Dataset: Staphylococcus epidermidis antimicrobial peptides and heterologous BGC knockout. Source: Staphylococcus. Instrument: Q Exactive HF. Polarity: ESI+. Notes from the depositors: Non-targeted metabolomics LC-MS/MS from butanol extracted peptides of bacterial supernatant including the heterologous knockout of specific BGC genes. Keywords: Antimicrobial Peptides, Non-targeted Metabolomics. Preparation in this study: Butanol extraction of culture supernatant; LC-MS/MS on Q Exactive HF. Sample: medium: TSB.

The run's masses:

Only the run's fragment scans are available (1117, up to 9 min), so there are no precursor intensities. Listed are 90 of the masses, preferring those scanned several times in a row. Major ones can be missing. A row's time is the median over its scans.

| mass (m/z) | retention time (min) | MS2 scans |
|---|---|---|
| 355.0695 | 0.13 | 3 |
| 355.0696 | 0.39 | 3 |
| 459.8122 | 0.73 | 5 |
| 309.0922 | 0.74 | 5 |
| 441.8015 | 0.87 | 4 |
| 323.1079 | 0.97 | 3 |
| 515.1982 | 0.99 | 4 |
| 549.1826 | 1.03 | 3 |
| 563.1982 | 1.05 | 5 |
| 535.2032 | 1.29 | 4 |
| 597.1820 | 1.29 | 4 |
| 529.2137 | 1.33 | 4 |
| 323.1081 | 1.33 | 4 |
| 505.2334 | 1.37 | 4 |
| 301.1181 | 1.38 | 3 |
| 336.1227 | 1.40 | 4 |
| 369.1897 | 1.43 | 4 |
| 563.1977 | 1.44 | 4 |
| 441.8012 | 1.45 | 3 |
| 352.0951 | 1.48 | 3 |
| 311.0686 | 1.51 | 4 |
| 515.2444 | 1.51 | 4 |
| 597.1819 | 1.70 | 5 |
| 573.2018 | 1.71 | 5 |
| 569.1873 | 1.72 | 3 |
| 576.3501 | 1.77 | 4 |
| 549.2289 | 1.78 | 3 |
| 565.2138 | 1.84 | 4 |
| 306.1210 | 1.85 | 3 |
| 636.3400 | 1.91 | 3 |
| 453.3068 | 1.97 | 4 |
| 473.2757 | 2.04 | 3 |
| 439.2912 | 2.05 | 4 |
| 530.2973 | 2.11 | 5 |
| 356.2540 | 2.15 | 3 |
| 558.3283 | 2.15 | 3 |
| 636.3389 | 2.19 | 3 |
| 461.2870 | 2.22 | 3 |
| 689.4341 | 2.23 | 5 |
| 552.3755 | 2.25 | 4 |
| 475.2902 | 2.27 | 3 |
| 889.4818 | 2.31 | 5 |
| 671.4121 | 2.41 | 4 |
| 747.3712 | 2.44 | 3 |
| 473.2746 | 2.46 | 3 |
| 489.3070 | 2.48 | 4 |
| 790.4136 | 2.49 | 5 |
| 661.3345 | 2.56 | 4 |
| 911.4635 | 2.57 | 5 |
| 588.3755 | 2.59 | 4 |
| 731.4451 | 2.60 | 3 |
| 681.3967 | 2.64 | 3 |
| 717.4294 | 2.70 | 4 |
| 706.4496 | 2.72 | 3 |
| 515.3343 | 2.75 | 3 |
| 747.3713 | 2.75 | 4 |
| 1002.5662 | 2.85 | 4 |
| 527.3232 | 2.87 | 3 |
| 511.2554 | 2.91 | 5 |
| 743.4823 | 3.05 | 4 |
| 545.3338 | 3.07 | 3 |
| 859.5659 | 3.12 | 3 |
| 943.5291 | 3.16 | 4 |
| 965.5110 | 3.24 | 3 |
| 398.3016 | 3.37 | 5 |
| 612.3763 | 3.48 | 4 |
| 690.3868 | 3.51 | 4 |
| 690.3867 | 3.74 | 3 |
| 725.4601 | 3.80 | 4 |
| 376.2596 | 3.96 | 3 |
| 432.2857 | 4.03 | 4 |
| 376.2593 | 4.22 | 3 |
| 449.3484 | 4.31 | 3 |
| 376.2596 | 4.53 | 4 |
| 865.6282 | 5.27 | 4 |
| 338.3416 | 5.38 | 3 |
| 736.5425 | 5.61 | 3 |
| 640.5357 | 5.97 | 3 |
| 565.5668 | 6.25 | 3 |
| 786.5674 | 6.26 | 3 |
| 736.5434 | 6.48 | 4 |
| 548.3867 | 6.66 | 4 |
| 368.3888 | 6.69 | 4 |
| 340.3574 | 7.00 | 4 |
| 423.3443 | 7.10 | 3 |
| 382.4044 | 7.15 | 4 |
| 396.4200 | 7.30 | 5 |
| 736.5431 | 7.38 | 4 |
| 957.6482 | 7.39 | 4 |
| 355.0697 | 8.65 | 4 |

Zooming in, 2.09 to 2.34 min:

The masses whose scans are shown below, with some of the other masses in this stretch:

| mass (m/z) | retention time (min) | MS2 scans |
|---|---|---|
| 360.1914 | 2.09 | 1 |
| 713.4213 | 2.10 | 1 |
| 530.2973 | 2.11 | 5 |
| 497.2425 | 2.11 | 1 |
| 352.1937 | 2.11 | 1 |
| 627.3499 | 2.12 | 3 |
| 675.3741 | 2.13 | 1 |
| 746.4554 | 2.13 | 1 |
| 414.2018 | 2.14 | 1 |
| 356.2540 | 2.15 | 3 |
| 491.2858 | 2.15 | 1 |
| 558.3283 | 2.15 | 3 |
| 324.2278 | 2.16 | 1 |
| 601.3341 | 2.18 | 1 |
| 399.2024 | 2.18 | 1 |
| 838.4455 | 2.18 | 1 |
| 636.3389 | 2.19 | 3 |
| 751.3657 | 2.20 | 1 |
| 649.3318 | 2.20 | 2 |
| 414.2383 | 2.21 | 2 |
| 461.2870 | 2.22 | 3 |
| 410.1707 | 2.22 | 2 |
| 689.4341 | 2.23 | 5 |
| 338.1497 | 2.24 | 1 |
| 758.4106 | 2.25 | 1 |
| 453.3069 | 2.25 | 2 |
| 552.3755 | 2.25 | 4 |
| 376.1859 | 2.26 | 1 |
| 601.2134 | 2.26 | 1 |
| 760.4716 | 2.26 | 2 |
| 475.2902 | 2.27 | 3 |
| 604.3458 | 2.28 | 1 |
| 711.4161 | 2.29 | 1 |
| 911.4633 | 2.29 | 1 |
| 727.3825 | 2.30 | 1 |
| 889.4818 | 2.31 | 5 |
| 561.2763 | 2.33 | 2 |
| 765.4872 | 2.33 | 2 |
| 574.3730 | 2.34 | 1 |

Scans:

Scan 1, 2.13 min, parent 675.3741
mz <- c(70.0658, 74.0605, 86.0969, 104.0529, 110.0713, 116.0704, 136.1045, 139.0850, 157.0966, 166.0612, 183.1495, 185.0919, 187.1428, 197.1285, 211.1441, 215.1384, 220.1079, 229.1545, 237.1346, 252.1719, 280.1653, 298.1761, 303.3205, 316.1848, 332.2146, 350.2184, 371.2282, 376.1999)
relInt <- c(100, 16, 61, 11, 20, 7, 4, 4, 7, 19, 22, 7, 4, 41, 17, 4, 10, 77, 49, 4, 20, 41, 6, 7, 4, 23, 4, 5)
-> Small ions: 166.0612 C7H8N3O2+, 116.0704 C5H10NO2+, 110.0713 C5H8N3+, 86.0969 C5H12N+, 74.0605 C3H8NO+, 70.0658 C4H8N+. Commonly read as 110.0713 (histidine immonium), 86.0969 (leucine or isoleucine immonium), 70.0658 (proline immonium), though other structures fit. Formula: undetermined. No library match.

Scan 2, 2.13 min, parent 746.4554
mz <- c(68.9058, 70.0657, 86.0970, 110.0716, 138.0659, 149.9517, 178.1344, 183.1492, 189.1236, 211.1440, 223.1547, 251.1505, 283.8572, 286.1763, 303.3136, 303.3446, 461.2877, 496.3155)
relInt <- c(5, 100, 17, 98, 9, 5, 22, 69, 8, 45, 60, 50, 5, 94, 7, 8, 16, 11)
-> Best ion formula, uncertain: C36H60N9O8+.
Peaks:
- 70.0657 = C4H8N+
- 86.0970 = C5H12N+
- 110.0716 = C5H8N3+
- 138.0659 = C6H8N3O+
- 178.1344 = C10H16N3+
- 183.1492 = C10H19N2O+
- 189.1236 = C8H17N2O3+
- 211.1440 = C11H19N2O2+
- 223.1547 = C10H23O5+
- 286.1763 = C13H24N3O4+
- 303.3136 = C16H39N4O+

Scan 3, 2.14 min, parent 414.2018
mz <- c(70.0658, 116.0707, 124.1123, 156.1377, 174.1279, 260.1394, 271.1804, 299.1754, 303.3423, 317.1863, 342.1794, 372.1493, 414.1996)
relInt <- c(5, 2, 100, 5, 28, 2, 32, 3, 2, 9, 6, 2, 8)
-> Small ions: 174.1279 C12H16N+, 124.1123 C8H14N+. Tentative formulas, best first: C22H28N3O5+, score 0.37. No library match.

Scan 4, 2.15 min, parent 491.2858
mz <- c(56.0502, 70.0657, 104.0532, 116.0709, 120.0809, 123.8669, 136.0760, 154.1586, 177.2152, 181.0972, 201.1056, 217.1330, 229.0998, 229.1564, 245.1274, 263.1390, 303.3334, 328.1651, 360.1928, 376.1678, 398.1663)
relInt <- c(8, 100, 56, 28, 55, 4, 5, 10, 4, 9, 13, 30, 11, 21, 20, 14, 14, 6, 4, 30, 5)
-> Ion C25H39N4O6+, likely [M+H]+ of C25H38N4O6; structure open.
Peaks:
- 56.0502 = C3H6N+
- 70.0657 = C4H8N+
- 116.0709 = C5H10NO2+
- 120.0809 = C8H10N+
- 136.0760 = C8H10NO+
- 154.1586 = C10H20N+
- 181.0972 = C9H13N2O2+
- 263.1390 = C14H19N2O3+
- 360.1928 = C19H26N3O4+

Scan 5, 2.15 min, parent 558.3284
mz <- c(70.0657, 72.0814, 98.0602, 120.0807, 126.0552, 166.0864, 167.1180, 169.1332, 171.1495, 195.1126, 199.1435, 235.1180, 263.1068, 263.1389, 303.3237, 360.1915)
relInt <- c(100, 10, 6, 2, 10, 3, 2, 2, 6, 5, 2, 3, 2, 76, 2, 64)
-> [M+H]+ of C29H43N5O6; probably CC(C)C(N)C(=O)NC(C(=O)N1CCCC1C(=O)N1CCCC1C(=O)NC(Cc1ccccc1)C(=O)O)C(C)C or a near isomer. Likely class: Polypeptides.
Peaks:
- 70.0657 = C4H8N+
- 72.0814 = C4H10N+
- 98.0602 = C5H8NO+
- 126.0552 = C6H8NO2+
- 171.1495 = C9H19N2O+
- 195.1126 = C10H15N2O2+
- 263.1389 = C14H19N2O3+

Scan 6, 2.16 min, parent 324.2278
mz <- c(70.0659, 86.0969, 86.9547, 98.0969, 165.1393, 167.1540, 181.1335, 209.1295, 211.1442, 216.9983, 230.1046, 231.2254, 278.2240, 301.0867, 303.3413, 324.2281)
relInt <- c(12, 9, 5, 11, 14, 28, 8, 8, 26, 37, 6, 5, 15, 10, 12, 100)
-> Mass differences fit CH2O2 to 278.2240. Small ions: 165.1393 C10H17N2+, 98.0969 C6H12N+, 86.0969 C5H12N+. Commonly read as 86.0969 (leucine or isoleucine immonium), though other structures fit. Formula: undetermined. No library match.

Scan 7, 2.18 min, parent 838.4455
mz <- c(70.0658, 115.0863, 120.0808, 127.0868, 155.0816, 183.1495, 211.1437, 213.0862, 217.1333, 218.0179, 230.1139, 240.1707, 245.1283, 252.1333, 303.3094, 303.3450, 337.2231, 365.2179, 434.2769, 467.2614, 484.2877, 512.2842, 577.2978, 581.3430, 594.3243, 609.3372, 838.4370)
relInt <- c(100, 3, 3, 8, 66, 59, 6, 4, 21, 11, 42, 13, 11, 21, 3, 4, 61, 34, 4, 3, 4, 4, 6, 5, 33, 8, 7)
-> [M+H]+ of C41H59N9O10; a weak lead is CCC(C)C(NC(=O)C1CCCN1C(=O)CNC(=O)C1CCCN1C(=O)C(Cc1ccccc1)NC(=O)C1CCCN1)C(=O)N1CCCC1C(=O)NC(CC(N)=O)C(=O)O or something close to it. Likely class: Peptidomimetics.
Peaks:
- 70.0658 = C4H8N+
- 127.0868 = C6H11N2O+
- 155.0816 = C7H11N2O2+
- 183.1495 = C10H19N2O+
- 217.1333 = C13H17N2O+
- 230.1139 = C9H16N3O4+
- 240.1707 = C12H22N3O2+
- 245.1283 = C14H17N2O2+
- 337.2231 = C16H33O7+
- 365.2179 = C17H33O8+
- 581.3430 = C26H45N8O7+
- 609.3372 = C27H45N8O8+
Structure candidates for C41H59N9O10 [M+H]+, most likely first:
- 0.42 CCC(C)C(NC(=O)C1CCCN1C(=O)CNC(=O)C1CCCN1C(=O)C(Cc1ccccc1)NC(=O)C1CCCN1)C(=O)N1CCCC1C(=O)NC(CC(N)=O)C(=O)O
- 0.03 CC(C)CC(NC(=O)C1CCCN1C(=O)CNC(=O)C1CCCN1C(=O)C(Cc1ccccc1)NC(=O)C1CCCN1)C(=O)N1CCCC1C(=O)NC(CC(N)=O)C(=O)O (in silico)
- 0.55 something else

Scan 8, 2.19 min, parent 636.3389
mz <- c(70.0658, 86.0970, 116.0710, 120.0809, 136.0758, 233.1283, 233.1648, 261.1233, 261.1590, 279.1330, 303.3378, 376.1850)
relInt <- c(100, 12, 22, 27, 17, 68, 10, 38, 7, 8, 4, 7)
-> Ion C34H46N5O7+, likely [M+H]+ of C34H45N5O7; structure open.
Peaks:
- 70.0658 = C4H8N+
- 86.0970 = C5H12N+
- 116.0710 = C5H10NO2+
- 120.0809 = C8H10N+
- 136.0758 = C8H10NO+
- 233.1283 = C13H17N2O2+
- 233.1648 = C14H21N2O+
- 261.1233 = C14H17N2O3+
Structure candidates for C34H45N5O7 [M+H]+, most likely first:
- 0.07 CCC(C)C(NC(=O)C(N)Cc1ccccc1)C(=O)N1CCCC1C(=O)NC(Cc1ccc(O)cc1)C(=O)N1CCCC1C(=O)O (in silico)
- 0.03 CC(C)CC(NC(=O)C(N)Cc1ccccc1)C(=O)N1CCCC1C(=O)NC(Cc1ccc(O)cc1)C(=O)N1CCCC1C(=O)O (in silico)
- 0.90 something else

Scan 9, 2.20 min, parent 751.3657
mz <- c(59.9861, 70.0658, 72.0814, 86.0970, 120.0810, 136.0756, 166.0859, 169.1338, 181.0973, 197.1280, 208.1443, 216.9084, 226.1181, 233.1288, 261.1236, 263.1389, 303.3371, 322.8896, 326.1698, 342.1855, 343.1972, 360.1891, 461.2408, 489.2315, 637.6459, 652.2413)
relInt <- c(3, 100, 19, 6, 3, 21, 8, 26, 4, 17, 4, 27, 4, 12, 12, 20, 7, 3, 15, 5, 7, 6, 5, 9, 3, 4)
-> [M+H]+ of C38H50N6O10; a weak lead is CC(C)C(NC(=O)C1CCCN1C(=O)C(N)Cc1ccc(O)cc1)C(=O)NC(CCC(=O)O)C(=O)N1CCCC1C(=O)NC(Cc1ccccc1)C(=O)O or something close to it. Likely class: Carboxylic acids and derivatives.
Peaks:
- 70.0658 = C4H8N+
- 72.0814 = C4H10N+
- 86.0970 = C5H12N+
- 136.0756 = C8H10NO+
- 166.0859 = C9H12NO2+
- 169.1338 = C9H17N2O+
- 181.0973 = C9H13N2O2+
- 197.1280 = C8H15N5O+•
- 233.1288 = C13H17N2O2+
- 261.1236 = C14H17N2O3+
- 263.1389 = C14H19N2O3+
- 342.1855 = C24H24NO+
- 343.1972 = C14H31O9+
- 360.1891 = C14H26N5O6+
- 489.2315 = C19H33N6O9+

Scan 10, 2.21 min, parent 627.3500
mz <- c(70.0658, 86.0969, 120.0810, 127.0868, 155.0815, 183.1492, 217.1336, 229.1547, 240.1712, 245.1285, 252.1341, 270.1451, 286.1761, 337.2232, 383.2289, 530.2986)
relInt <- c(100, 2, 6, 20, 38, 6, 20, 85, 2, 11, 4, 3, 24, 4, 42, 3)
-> [M+H]+ of C32H46N6O7; probably Isoleucine, L-prolyl-phenylalanyl-prolylglycyl-prolyl-, CCC(C)C(NC(=O)C1CCCN1C(=O)CNC(=O)C1CCCN1C(=O)C(Cc1ccccc1)NC(=O)C1CCCN1)C(=O)O or a near isomer. Likely class: Polypeptides.
Peaks:
- 70.0658 = C4H8N+
- 120.0810 = C8H10N+
- 127.0868 = C6H11N2O+
- 155.0815 = C7H11N2O2+
- 183.1492 = C10H19N2O+
- 217.1336 = C13H17N2O+
- 229.1547 = C11H21N2O3+
- 245.1285 = C14H17N2O2+
- 252.1341 = C12H18N3O3+
- 286.1761 = C13H24N3O4+
- 337.2232 = C16H33O7+
- 383.2289 = C18H31N4O5+

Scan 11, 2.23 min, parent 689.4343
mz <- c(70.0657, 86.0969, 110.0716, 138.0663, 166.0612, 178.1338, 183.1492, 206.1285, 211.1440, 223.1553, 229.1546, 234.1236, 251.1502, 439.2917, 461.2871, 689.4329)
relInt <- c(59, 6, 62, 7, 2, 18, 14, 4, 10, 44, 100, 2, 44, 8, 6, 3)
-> [M+H]+ of C34H56N8O7; a weak lead is CC(C)CC(NC(=O)C1CCCN1C(=O)C(CC(C)C)NC(=O)C1CCCN1C(=O)C(CC(C)C)NC(=O)C(N)Cc1cnc[nH]1)C(=O)O or something close to it.
Peaks:
- 70.0657 = C4H8N+
- 86.0969 = C5H12N+
- 110.0716 = C5H8N3+
- 138.0663 = C6H8N3O+
- 178.1338 = C10H16N3+
- 183.1492 = C10H19N2O+
- 206.1285 = C11H16N3O+
- 211.1440 = C11H19N2O2+
- 229.1546 = C11H21N2O3+
- 439.2917 = C22H39N4O5+
- 461.2871 = C23H37N6O4+
- 689.4329 = C34H57N8O7+ precursor
Structure candidates for C34H56N8O7 [M+H]+, most likely first:
- 0.31 CC(C)CC(NC(=O)C1CCCN1C(=O)C(CC(C)C)NC(=O)C1CCCN1C(=O)C(CC(C)C)NC(=O)C(N)Cc1cnc[nH]1)C(=O)O
- 0.04 CC(C)CC(N)C(=O)NC(Cc1cnc[nH]1)C(=O)NC(CC(C)C)C(=O)N1CCCC1C(=O)NC(CC(C)C)C(=O)N1CCCC1C(=O)O
- 0.65 something else

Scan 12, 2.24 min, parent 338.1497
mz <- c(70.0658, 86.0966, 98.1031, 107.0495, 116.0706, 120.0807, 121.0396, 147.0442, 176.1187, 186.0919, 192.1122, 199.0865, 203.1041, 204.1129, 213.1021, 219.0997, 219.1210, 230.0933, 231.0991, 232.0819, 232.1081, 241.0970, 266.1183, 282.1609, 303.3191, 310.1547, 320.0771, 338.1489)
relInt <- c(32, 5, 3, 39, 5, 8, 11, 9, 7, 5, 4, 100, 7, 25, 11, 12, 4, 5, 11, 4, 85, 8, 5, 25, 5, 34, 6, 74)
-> Best ion formula, uncertain: C19H20N3O3+.
Peaks:
- 70.0658 = C4H8N+
- 86.0966 = C5H12N+
- 107.0495 = C7H7O+
- 116.0706 = C5H10NO2+
- 120.0807 = C8H10N+
- 121.0396 = C6H5N2O+
- 147.0442 = C9H7O2+
- 176.1187 = C10H14N3+
- 186.0919 = C12H12NO+
- 199.0865 = C12H11N2O+
- 204.1129 = C11H14N3O+
- 213.1021 = C13H13N2O+
- 230.0933 = C12H12N3O2+
- 232.1081 = C12H14N3O2+
- 241.0970 = C14H13N2O2+ (C5H7NO lost)
- 266.1183 = C17H16NO2+ (C2H4N2O lost)
- 282.1609 = C17H20N3O+ (C2O2 lost)
- 338.1489 = C19H20N3O3+ precursor

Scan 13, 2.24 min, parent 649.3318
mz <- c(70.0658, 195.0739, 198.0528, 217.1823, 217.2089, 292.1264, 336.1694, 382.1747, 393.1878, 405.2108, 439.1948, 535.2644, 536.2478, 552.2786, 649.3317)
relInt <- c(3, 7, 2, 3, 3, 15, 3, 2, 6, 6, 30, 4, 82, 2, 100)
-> [M+Na]+ of C32H46N6O7; a weak lead is Isoleucine, L-prolyl-phenylalanyl-prolylglycyl-prolyl-, CCC(C)C(NC(=O)C1CCCN1C(=O)CNC(=O)C1CCCN1C(=O)C(Cc1ccccc1)NC(=O)C1CCCN1)C(=O)O or something close to it. Likely class: Polypeptides.
Peaks:
- 292.1264 = C9H18N5O6+
- 439.1948 = C18H27N6O7+
- 535.2644 = C26H36N6NaO5+
- 536.2478 = C26H35N5NaO6+
- 649.3317 = C32H46N6NaO7+ precursor

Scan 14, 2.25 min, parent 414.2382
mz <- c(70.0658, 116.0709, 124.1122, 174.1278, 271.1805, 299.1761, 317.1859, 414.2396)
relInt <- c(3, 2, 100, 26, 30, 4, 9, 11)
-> Tentative formulas, best first: C23H32N3O4+, score 0.68. If right, neutral C23H31N3O4, [M+H]+. Under C23H32N3O4+: peaks explained: 317.1859 C18H25N2O3+, 271.1805 C17H23N2O+, 174.1278 C12H16N+, 124.1122 C8H14N+. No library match.

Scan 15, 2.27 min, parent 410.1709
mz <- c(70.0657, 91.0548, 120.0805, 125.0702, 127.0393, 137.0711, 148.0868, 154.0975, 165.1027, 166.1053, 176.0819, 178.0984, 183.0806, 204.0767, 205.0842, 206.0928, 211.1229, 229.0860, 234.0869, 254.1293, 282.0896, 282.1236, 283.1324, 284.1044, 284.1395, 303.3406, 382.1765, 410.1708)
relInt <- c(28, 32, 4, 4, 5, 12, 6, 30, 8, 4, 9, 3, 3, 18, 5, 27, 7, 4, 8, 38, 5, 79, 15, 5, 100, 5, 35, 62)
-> Ion C22H24N3O5+; neutral C22H23N3O5, RDBE 13; structure open.
Peaks:
- 70.0657 = C4H8N+
- 91.0548 = C7H7+
- 127.0393 = C6H7O3+
- 137.0711 = C7H9N2O+
- 148.0868 = C8H10N3+
- 154.0975 = C7H12N3O+
- 165.1027 = C9H13N2O+
- 176.0819 = C9H10N3O+
- 204.0767 = C10H10N3O2+
- 206.0928 = C10H12N3O2+
- 211.1229 = C14H15N2+
- 254.1293 = C15H16N3O+
- 282.1236 = C16H16N3O2+
- 283.1324 = C16H17N3O2+•
- 284.1044 = C15H14N3O3+
- 284.1395 = C16H18N3O2+
- 382.1765 = C21H24N3O4+ (CO lost)
- 410.1708 = C22H24N3O5+ precursor

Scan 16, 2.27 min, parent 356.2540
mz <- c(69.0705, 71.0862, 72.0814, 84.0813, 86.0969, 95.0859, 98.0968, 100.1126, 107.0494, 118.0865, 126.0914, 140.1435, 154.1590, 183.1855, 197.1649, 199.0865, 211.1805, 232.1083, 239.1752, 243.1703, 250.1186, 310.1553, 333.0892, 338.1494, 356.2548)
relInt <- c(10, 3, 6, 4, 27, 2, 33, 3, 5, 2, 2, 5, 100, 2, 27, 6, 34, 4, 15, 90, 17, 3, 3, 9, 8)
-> Ion C18H34N3O4+, likely [M+H]+ of C18H33N3O4; structure open. Likely class: Carboxylic acids and derivatives.
Peaks:
- 69.0705 = C5H9+
- 72.0814 = C4H10N+
- 86.0969 = C5H12N+
- 98.0968 = C6H12N+
- 107.0494 = C7H7O+
- 140.1435 = C9H18N+
- 154.1590 = C10H20N+
- 197.1649 = C11H21N2O+
- 211.1805 = C12H23N2O+
- 239.1752 = C13H23N2O2+
- 243.1703 = C12H23N2O3+
- 356.2548 = C18H34N3O4+ precursor

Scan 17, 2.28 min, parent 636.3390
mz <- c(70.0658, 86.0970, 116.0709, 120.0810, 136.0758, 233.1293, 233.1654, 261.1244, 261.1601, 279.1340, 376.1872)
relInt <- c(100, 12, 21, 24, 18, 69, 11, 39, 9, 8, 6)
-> Ion C34H46N5O7+, likely [M+H]+ of C34H45N5O7; structure open.
Peaks:
- 70.0658 = C4H8N+
- 86.0970 = C5H12N+
- 116.0709 = C5H10NO2+
- 120.0810 = C8H10N+
- 136.0758 = C8H10NO+
- 233.1293 = C13H17N2O2+
- 233.1654 = C14H21N2O+
- 261.1244 = C14H17N2O3+
- 261.1601 = C15H21N2O2+
- 279.1340 = C14H19N2O4+
- 376.1872 = C19H26N3O5+
Structure candidates for C34H45N5O7 [M+H]+, most likely first:
- 0.07 CCC(C)C(NC(=O)C(N)Cc1ccccc1)C(=O)N1CCCC1C(=O)NC(Cc1ccc(O)cc1)C(=O)N1CCCC1C(=O)O (in silico)
- 0.03 CC(C)CC(NC(=O)C(N)Cc1ccccc1)C(=O)N1CCCC1C(=O)NC(Cc1ccc(O)cc1)C(=O)N1CCCC1C(=O)O (in silico)
- 0.90 something else

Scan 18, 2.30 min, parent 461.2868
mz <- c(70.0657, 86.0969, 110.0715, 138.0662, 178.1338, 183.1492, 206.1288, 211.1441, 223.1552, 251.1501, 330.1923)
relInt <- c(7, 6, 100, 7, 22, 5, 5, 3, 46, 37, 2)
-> Small ions: 138.0662 C6H8N3O+, 110.0715 C5H8N3+, 86.0969 C5H12N+, 70.0657 C4H8N+. Commonly read as 110.0715 (histidine immonium), though other structures fit. Formula: undetermined. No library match.

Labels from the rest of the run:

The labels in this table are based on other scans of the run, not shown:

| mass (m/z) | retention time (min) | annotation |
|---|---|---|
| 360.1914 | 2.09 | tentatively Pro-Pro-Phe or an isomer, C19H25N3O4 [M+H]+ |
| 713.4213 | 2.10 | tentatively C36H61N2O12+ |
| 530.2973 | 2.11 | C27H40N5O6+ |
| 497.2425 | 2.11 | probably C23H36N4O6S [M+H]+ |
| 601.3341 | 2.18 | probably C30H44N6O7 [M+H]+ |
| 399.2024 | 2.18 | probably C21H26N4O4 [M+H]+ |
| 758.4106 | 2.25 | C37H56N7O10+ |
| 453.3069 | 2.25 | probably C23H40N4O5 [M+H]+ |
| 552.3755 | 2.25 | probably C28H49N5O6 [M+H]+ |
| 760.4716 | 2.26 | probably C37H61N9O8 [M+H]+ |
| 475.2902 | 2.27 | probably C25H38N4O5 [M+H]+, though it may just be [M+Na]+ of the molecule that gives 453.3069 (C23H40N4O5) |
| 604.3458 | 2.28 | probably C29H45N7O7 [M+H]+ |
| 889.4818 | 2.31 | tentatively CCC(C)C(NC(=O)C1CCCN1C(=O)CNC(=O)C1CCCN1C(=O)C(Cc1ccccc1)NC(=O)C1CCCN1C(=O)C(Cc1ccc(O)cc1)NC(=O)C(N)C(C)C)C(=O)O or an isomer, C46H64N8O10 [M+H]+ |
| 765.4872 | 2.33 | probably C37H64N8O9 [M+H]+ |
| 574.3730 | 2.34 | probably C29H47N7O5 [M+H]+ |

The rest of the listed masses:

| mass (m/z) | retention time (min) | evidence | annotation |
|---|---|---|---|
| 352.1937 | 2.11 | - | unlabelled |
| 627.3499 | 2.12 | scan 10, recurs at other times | likely Isoleucine, L-prolyl-phenylalanyl-prolylglycyl-prolyl- or an isomer, C32H46N6O7 [M+H]+ (perhaps background, or a peak's tail) |
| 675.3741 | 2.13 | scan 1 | unlabelled |
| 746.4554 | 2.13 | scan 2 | tentatively C36H60N9O8+ |
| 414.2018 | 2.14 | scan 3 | unlabelled |
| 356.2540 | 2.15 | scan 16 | probably C18H33N3O4 [M+H]+ |
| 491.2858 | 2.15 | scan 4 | probably C25H38N4O6 [M+H]+ |
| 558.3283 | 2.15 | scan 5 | likely CC(C)C(N)C(=O)NC(C(=O)N1CCCC1C(=O)N1CCCC1C(=O)NC(Cc1ccccc1)C(=O)O)C(C)C or an isomer, C29H43N5O6 [M+H]+ |
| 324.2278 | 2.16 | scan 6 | unlabelled |
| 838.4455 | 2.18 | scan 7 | tentatively CCC(C)C(NC(=O)C1CCCN1C(=O)CNC(=O)C1CCCN1C(=O)C(Cc1ccccc1)NC(=O)C1CCCN1)C(=O)N1CCCC1C(=O)NC(CC(N)=O)C(=O)O or an isomer, C41H59N9O10 [M+H]+ |
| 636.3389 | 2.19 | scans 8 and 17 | probably C34H45N5O7 [M+H]+ |
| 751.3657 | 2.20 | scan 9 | tentatively CC(C)C(NC(=O)C1CCCN1C(=O)C(N)Cc1ccc(O)cc1)C(=O)NC(CCC(=O)O)C(=O)N1CCCC1C(=O)NC(Cc1ccccc1)C(=O)O or an isomer, C38H50N6O10 [M+H]+ |
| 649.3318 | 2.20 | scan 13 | tentatively Isoleucine, L-prolyl-phenylalanyl-prolylglycyl-prolyl- or an isomer, C32H46N6O7 [M+Na]+ |
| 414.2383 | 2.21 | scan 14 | unlabelled |
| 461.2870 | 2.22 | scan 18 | unlabelled |
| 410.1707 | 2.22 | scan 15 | C22H24N3O5+ |
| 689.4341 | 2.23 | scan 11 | tentatively CC(C)CC(NC(=O)C1CCCN1C(=O)C(CC(C)C)NC(=O)C1CCCN1C(=O)C(CC(C)C)NC(=O)C(N)Cc1cnc[nH]1)C(=O)O or an isomer, C34H56N8O7 [M+H]+ |
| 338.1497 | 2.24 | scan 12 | tentatively C19H20N3O3+ |
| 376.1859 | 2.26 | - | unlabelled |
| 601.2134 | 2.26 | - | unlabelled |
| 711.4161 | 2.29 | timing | probably [M+Na]+ of the molecule that gives 689.4341 (C34H56N8O7) |
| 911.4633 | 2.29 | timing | probably [M+Na]+ of the molecule that gives 889.4818 (C46H64N8O10) |
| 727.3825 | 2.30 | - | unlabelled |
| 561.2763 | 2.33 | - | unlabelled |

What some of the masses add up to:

- At 2.23 min, 2 masses probably come from one molecule, tentatively CC(C)CC(NC(=O)C1CCCN1C(=O)C(CC(C)C)NC(=O)C1CCCN1C(=O)C(CC(C)C)NC(=O)C(N)Cc1cnc[nH]1)C(=O)O or an isomer (C34H56N8O7): 689.4341 [M+H]+ and 711.4161 [M+Na]+.
- At 2.31 min, 2 masses probably come from one molecule, tentatively CCC(C)C(NC(=O)C1CCCN1C(=O)CNC(=O)C1CCCN1C(=O)C(Cc1ccccc1)NC(=O)C1CCCN1C(=O)C(Cc1ccc(O)cc1)NC(=O)C(N)C(C)C)C(=O)O or an isomer (C46H64N8O10): 889.4818 [M+H]+ and 911.4633 [M+Na]+.